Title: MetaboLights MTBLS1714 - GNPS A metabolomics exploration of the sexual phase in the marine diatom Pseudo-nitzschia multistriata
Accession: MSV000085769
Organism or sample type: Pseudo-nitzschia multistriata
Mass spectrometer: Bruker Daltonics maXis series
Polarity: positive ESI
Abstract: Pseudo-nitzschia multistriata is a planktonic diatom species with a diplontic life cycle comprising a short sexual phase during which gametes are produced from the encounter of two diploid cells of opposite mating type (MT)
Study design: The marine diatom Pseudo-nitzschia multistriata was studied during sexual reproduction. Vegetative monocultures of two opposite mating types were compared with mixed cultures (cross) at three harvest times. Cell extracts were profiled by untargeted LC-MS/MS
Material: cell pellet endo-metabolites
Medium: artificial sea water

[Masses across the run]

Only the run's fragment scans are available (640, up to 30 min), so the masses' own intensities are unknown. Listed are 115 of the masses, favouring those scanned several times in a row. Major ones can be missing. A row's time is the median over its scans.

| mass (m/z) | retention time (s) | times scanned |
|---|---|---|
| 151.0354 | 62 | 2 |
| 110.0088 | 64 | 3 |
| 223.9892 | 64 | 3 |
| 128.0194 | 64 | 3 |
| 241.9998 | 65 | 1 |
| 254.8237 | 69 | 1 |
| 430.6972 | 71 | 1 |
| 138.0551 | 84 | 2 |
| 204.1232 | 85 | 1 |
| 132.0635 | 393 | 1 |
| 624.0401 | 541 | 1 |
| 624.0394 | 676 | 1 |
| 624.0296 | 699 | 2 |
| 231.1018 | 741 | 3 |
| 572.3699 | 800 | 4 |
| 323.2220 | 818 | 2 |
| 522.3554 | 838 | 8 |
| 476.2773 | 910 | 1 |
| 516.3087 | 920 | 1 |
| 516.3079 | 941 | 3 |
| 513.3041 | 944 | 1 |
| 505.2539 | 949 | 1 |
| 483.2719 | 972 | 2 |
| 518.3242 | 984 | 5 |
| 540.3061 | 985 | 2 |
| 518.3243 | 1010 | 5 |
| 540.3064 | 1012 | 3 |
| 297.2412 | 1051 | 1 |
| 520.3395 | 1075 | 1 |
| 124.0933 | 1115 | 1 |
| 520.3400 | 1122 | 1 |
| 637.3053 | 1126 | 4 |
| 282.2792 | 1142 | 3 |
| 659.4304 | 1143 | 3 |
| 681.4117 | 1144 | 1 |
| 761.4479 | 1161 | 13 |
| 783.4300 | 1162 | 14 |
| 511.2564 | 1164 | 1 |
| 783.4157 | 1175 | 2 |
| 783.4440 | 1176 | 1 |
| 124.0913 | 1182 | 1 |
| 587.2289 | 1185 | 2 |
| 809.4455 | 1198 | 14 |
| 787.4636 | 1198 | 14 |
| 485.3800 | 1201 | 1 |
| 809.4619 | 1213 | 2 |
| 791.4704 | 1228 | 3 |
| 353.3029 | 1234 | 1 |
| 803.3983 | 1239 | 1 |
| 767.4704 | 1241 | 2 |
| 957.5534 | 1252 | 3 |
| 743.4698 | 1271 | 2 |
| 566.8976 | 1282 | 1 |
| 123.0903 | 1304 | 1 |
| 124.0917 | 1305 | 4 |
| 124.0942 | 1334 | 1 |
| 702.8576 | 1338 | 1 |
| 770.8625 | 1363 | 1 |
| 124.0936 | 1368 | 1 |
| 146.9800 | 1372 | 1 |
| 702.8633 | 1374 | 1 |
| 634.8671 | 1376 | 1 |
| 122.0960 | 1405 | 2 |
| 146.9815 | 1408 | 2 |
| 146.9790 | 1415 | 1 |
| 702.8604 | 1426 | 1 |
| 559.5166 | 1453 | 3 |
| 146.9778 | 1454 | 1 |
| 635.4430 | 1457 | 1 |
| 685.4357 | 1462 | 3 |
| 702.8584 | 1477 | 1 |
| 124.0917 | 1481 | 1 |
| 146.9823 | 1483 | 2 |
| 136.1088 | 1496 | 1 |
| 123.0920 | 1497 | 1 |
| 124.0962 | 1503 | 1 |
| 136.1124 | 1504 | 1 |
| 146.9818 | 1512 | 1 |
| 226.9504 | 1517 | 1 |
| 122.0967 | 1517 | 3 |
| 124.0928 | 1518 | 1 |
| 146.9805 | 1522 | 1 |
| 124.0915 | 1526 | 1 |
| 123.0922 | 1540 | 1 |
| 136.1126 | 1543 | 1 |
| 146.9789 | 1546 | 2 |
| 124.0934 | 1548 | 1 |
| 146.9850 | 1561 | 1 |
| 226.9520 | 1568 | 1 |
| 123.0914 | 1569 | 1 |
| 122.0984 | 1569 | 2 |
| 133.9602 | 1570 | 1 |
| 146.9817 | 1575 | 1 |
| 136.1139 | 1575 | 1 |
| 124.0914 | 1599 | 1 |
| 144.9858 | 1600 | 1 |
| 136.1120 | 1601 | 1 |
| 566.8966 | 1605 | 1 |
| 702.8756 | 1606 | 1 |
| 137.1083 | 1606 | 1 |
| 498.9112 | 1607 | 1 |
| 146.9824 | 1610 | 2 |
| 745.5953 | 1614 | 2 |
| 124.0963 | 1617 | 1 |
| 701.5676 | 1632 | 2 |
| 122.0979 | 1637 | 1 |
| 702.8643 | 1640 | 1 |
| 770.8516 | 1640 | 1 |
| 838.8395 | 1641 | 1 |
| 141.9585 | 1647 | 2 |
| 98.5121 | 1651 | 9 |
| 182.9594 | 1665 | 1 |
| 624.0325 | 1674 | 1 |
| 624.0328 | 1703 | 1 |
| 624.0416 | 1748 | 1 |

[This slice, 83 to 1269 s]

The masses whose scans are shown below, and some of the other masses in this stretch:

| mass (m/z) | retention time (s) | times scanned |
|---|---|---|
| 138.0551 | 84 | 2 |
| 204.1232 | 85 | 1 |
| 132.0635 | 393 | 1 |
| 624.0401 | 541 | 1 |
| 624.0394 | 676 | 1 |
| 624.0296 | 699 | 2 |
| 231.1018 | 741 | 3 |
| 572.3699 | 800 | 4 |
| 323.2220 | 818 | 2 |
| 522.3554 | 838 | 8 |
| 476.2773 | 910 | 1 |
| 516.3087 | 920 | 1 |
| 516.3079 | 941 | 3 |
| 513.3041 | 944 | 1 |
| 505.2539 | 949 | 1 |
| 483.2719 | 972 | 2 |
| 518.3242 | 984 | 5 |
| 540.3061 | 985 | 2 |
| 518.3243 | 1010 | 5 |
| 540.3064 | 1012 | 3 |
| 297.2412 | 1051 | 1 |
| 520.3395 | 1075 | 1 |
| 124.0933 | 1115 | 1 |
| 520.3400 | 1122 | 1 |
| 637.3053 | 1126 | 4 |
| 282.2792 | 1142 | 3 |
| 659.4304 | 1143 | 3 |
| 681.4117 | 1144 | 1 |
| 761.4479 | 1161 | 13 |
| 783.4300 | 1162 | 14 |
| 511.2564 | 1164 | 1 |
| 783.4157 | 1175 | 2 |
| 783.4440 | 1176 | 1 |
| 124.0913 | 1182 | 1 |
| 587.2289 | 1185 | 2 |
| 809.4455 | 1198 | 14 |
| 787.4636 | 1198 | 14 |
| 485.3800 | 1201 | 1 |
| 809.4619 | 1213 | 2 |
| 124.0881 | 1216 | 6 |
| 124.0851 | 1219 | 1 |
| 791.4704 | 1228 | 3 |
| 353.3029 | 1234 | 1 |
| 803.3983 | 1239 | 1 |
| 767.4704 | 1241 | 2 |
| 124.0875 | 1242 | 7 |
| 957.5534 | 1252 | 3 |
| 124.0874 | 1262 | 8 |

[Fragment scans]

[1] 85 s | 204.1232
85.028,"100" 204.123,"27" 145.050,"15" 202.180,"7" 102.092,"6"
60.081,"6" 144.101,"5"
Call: Composition C9H18NO4+; not identified further.
Peak formulas, by exact mass: m/z 60.081 C3H10N+; m/z 85.028 C4H5O2+; m/z 102.092 C5H12NO+; m/z 145.050 C6H9O4+; m/z 204.123 C9H18NO4+ precursor

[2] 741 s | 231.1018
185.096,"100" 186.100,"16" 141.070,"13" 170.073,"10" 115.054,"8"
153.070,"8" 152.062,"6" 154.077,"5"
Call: C14H15O3+; most likely C14H14O3 as [M+H]+. No structure assigned. Class: Naphthalenes.
Peak formulas, by exact mass: m/z 115.054 C9H7+; m/z 141.070 C11H9+; m/z 153.070 C12H9+; m/z 185.096 C13H13O+

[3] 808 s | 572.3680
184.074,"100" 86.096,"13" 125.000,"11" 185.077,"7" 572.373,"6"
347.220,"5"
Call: Lipid LPC 22:4 (C30H54NO7P, [M+H]+); chains and positions are not fixed.
Peak formulas, by exact mass: m/z 86.096 C5H12N+; m/z 125.000 C2H6O4P+; m/z 184.074 C5H15NO4P+; m/z 572.373 C30H55NO7P+ precursor

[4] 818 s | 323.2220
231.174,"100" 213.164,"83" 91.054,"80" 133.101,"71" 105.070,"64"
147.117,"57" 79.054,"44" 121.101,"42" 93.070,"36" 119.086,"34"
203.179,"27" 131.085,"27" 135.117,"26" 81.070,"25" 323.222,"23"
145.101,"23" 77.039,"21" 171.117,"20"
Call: Composition C19H31O4+; not identified further.
Peak formulas, by exact mass: m/z 77.039 C6H5+; m/z 79.054 C6H7+; m/z 81.070 C6H9+; m/z 91.054 C7H7+; m/z 93.070 C7H9+; m/z 105.070 C8H9+; m/z 119.086 C9H11+; m/z 121.101 C9H13+; m/z 131.085 C10H11+; m/z 133.101 C10H13+; m/z 135.117 C10H15+; m/z 145.101 C11H13+; m/z 147.117 C11H15+; m/z 171.117 C13H15+; m/z 203.179 C15H23+; m/z 213.164 C16H21+; m/z 231.174 C16H23O+; m/z 323.222 C19H31O4+ precursor

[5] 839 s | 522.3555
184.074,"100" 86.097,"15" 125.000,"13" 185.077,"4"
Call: Composition C26H53NO7P+; not identified further. Class: Glycerophospholipids.
Peak formulas, by exact mass: m/z 86.097 C5H12N+; m/z 125.000 C2H6O4P+; m/z 184.074 C5H15NO4P+

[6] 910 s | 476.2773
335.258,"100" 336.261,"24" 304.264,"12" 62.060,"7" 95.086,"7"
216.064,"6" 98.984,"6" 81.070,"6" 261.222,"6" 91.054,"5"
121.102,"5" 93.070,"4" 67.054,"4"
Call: Fragments are those of a lysophosphatidylethanolamine. Mass fits LPE 18:3, C23H42NO7P, as [M+H]+.
Peak formulas, by exact mass: m/z 62.060 C2H8NO+; m/z 67.054 C5H7+; m/z 81.070 C6H9+; m/z 91.054 C7H7+; m/z 93.070 C7H9+; m/z 95.086 C7H11+; m/z 98.984 H4O4P+; m/z 121.102 C9H13+; m/z 216.064 C5H15NO6P+; m/z 261.222 C18H29O+; m/z 304.264 C20H34NO+; m/z 335.258 C21H35O3+

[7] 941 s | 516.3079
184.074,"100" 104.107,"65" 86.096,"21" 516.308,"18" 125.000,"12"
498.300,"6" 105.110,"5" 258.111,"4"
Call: Level 3: LPC 18:4 | C26H46NO7P | [M+H]+.
Peak formulas, by exact mass: m/z 86.096 C5H12N+; m/z 104.107 C5H14NO+; m/z 125.000 C2H6O4P+; m/z 184.074 C5H15NO4P+; m/z 258.111 C8H21NO6P+; m/z 498.300 C26H45NO6P+; m/z 516.308 C26H47NO7P+ precursor

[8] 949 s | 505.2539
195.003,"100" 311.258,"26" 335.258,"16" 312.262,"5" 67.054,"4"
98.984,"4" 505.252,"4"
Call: C22H43NaO9P+; most likely C22H43O9P as [M+Na]+. No structure assigned.
Peak formulas, by exact mass: m/z 67.054 C5H7+; m/z 195.003 C3H9NaO6P+; m/z 335.258 C21H35O3+; m/z 505.252 C22H43NaO9P+ precursor

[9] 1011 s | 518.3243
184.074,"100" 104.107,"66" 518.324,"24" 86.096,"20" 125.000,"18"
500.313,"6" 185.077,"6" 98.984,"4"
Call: lysophosphatidylcholine; LPC 18:3; C26H48NO7P; [M+H]+. Double-bond position and branching are not determined.
Peak formulas, by exact mass: m/z 86.096 C5H12N+; m/z 98.984 H4O4P+; m/z 104.107 C5H14NO+; m/z 125.000 C2H6O4P+; m/z 184.074 C5H15NO4P+; m/z 500.313 C26H47NO6P+; m/z 518.324 C26H49NO7P+ precursor

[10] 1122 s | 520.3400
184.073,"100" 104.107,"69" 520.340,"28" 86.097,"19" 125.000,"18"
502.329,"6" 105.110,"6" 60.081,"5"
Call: Level 3: LPC 18:2 | C26H50NO7P | [M+H]+. Double-bond position and branching are not determined.
Peak formulas, by exact mass: m/z 60.081 C3H10N+; m/z 86.097 C5H12N+; m/z 104.107 C5H14NO+; m/z 125.000 C2H6O4P+; m/z 184.073 C5H15NO4P+; m/z 502.329 C26H49NO6P+; m/z 520.340 C26H51NO7P+ precursor

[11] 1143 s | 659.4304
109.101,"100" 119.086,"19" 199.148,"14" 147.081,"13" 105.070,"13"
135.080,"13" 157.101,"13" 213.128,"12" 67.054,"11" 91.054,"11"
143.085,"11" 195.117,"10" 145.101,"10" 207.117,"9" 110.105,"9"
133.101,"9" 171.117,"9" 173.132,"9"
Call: Fucoxanthin, C42H58O6, [M+H]+, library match (level 2). SMILES CC(=O)OC1CC(C)(C)C(=C=CC(C)=CC=CC(C)=CC=CC=C(C)C=CC=C(C)C(=O)CC23OC2(C)CC(O)CC3(C)C)C(C)(O)C1. Class: Prenol lipids.
Peak formulas, by exact mass: m/z 67.054 C5H7+; m/z 91.054 C7H7+; m/z 105.070 C8H9+; m/z 109.101 C8H13+; m/z 119.086 C9H11+; m/z 133.101 C10H13+; m/z 135.080 C9H11O+; m/z 143.085 C11H11+; m/z 145.101 C11H13+; m/z 147.081 C10H11O+; m/z 157.101 C12H13+; m/z 171.117 C13H15+; m/z 173.132 C13H17+; m/z 195.117 C15H15+; m/z 207.117 C16H15+

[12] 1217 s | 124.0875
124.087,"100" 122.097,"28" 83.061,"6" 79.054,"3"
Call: Tentative composition C6H10N3+.

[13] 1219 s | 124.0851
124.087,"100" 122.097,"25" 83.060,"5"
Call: C6H10N3+; most likely C6H9N3 as [M+H]+. No structure assigned.

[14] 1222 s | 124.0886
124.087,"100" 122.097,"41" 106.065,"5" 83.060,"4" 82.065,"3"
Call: C6H10N3+; most likely C6H9N3 as [M+H]+. No structure assigned.

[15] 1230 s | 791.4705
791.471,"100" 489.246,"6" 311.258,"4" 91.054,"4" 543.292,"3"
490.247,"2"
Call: Tentative composition C40H72O13P+.
Peak formulas, by exact mass: m/z 91.054 C7H7+; m/z 311.258 C19H35O3+; m/z 489.246 C20H42O11P+; m/z 543.292 C24H48O11P+; m/z 791.471 C40H72O13P+ precursor
Structure candidates for C40H71O13P [M+H]+, most likely first: 12% CCCCCCC=CCCCCCCCC(=O)OC(COC(=O)CC=CCC1C(O)CC(O)C1C=CC(O)CCCCC)COP(=O)(O)OCC(O)CO; 3% CCCCCCC=CCCCCCCCC(=O)OCC(COP(=O)(O)OCC(O)CO)OC(=O)CC=CCC1C(O)CC(O)C1C=CC(O)CCCCC; 85% none of these

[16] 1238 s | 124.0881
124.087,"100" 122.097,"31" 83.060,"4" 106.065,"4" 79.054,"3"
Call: C6H10N3+; most likely C6H9N3 as [M+H]+. No structure assigned.

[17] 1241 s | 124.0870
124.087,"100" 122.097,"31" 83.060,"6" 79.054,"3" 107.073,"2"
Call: Tentative composition C6H10N3+. A better scan would help confirm this.

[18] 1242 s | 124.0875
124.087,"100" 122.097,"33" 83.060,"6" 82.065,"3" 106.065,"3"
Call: Tentative composition C6H10N3+.

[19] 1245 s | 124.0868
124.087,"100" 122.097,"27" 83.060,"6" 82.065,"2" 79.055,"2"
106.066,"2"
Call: Tentative composition C6H10N3+.

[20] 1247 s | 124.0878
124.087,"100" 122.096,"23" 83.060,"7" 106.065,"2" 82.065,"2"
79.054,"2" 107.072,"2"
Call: Tentative composition C6H10N3+.

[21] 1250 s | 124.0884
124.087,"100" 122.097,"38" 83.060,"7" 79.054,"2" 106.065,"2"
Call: C6H10N3+; most likely C6H9N3 as [M+H]+. No structure assigned.

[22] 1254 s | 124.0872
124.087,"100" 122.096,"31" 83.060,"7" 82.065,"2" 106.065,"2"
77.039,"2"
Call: Tentative composition C6H10N3+.

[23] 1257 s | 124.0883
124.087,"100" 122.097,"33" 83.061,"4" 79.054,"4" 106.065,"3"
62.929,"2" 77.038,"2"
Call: By mass alone: 83.061 C4H7N2+, 79.054 C6H7+, 77.038 C6H5+.

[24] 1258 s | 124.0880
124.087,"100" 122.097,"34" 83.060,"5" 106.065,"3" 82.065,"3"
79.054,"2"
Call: C6H10N3+; most likely C6H9N3 as [M+H]+. No structure assigned.

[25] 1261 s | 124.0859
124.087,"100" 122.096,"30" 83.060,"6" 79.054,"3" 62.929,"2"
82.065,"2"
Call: C6H10N3+; most likely C6H9N3 as [M+H]+. No structure assigned.

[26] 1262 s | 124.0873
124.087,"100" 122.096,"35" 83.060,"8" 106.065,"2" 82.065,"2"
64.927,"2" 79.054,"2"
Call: Tentative composition C6H10N3+.

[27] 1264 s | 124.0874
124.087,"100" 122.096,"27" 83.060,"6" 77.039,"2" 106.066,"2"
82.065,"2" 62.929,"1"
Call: Tentative composition C6H10N3+.

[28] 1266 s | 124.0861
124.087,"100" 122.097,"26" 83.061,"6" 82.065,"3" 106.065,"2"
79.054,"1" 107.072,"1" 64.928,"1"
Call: By mass alone: 83.061 C4H7N2+, 82.065 C5H8N+, 79.054 C6H7+.

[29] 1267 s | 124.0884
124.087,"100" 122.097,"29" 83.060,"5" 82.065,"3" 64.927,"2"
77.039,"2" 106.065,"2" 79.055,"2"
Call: By mass alone: 83.060 C4H7N2+, 82.065 C5H8N+, 79.055 C6H7+, 77.039 C6H5+.

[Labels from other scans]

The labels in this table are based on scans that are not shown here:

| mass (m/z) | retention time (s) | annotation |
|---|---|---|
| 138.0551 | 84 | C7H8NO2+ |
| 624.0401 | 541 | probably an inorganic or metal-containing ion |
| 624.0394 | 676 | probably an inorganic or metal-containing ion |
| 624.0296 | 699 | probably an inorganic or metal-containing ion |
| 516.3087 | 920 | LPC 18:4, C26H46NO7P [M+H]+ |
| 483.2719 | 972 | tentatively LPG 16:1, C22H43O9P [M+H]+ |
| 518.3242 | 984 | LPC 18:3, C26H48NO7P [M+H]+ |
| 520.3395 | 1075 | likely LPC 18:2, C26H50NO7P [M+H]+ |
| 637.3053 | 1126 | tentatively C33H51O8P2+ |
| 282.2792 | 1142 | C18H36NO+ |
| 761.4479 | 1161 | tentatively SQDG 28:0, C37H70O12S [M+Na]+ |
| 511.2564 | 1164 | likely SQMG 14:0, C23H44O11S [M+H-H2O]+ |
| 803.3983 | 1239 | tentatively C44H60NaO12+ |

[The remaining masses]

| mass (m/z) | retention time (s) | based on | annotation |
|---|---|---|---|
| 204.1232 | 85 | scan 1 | C9H18NO4+ |
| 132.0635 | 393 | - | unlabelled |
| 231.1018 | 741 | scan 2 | probably C14H14O3 [M+H]+ |
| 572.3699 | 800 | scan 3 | LPC 22:4, C30H54NO7P [M+H]+ |
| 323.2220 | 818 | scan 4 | C19H31O4+ |
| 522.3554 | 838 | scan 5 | C26H53NO7P+ |
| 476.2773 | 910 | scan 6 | LPE 18:3, C23H42NO7P [M+H]+ |
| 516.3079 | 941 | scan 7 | LPC 18:4, C26H46NO7P [M+H]+ |
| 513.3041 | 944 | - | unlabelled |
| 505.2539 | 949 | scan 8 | probably C22H43O9P [M+Na]+ |
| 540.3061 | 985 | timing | probably [M+Na]+ of the molecule that gives 518.3242 (LPC 18:3) |
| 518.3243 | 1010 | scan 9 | LPC 18:3, C26H48NO7P [M+H]+ |
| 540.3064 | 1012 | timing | probably [M+Na]+ of the molecule that gives 518.3243 (LPC 18:3) |
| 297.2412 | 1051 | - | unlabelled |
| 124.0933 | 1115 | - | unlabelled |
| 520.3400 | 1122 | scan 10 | LPC 18:2, C26H50NO7P [M+H]+ |
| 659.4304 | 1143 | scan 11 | putatively Fucoxanthin, C42H58O6 [M+H]+ |
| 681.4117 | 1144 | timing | probably [M+Na]+ of the molecule that gives 659.4304 (putatively Fucoxanthin) |
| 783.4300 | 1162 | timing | probably [M+2Na-H]+ of the molecule that gives 761.4479 (tentatively SQDG 28:0) |
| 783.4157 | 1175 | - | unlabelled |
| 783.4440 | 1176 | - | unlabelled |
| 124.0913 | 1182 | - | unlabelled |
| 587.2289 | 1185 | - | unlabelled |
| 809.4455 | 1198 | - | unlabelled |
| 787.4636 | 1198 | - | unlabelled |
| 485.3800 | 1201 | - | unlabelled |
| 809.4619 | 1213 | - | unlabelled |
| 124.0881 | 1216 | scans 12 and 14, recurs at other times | probably C6H9N3 [M+H]+ (perhaps background, or a peak's tail) |
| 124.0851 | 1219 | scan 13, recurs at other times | probably C6H9N3 [M+H]+ (perhaps background, or a peak's tail) |
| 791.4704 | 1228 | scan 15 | tentatively C40H72O13P+ |
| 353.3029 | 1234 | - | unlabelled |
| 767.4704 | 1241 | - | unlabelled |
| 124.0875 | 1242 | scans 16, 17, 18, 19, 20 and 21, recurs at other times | probably C6H9N3 [M+H]+ (perhaps background, or a peak's tail) |
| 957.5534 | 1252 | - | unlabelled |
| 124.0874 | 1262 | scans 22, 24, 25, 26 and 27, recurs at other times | probably C6H9N3 [M+H]+ (perhaps background, or a peak's tail) |

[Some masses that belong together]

- At 984 s, 2 masses probably come from one molecule, LPC 18:3 (C26H48NO7P): 518.3242 [M+H]+ and 540.3061 [M+Na]+.
- At 1010 s, 2 masses probably come from one molecule, LPC 18:3 (C26H48NO7P): 518.3243 [M+H]+ and 540.3064 [M+Na]+.
- At 1143 s, 2 masses probably come from one molecule, putatively Fucoxanthin (C42H58O6): 659.4304 [M+H]+ and 681.4117 [M+Na]+.
- At 1161 s, 2 masses probably come from one molecule, tentatively SQDG 28:0 (C37H70O12S): 761.4479 [M+Na]+ and 783.4300 [M+2Na-H]+.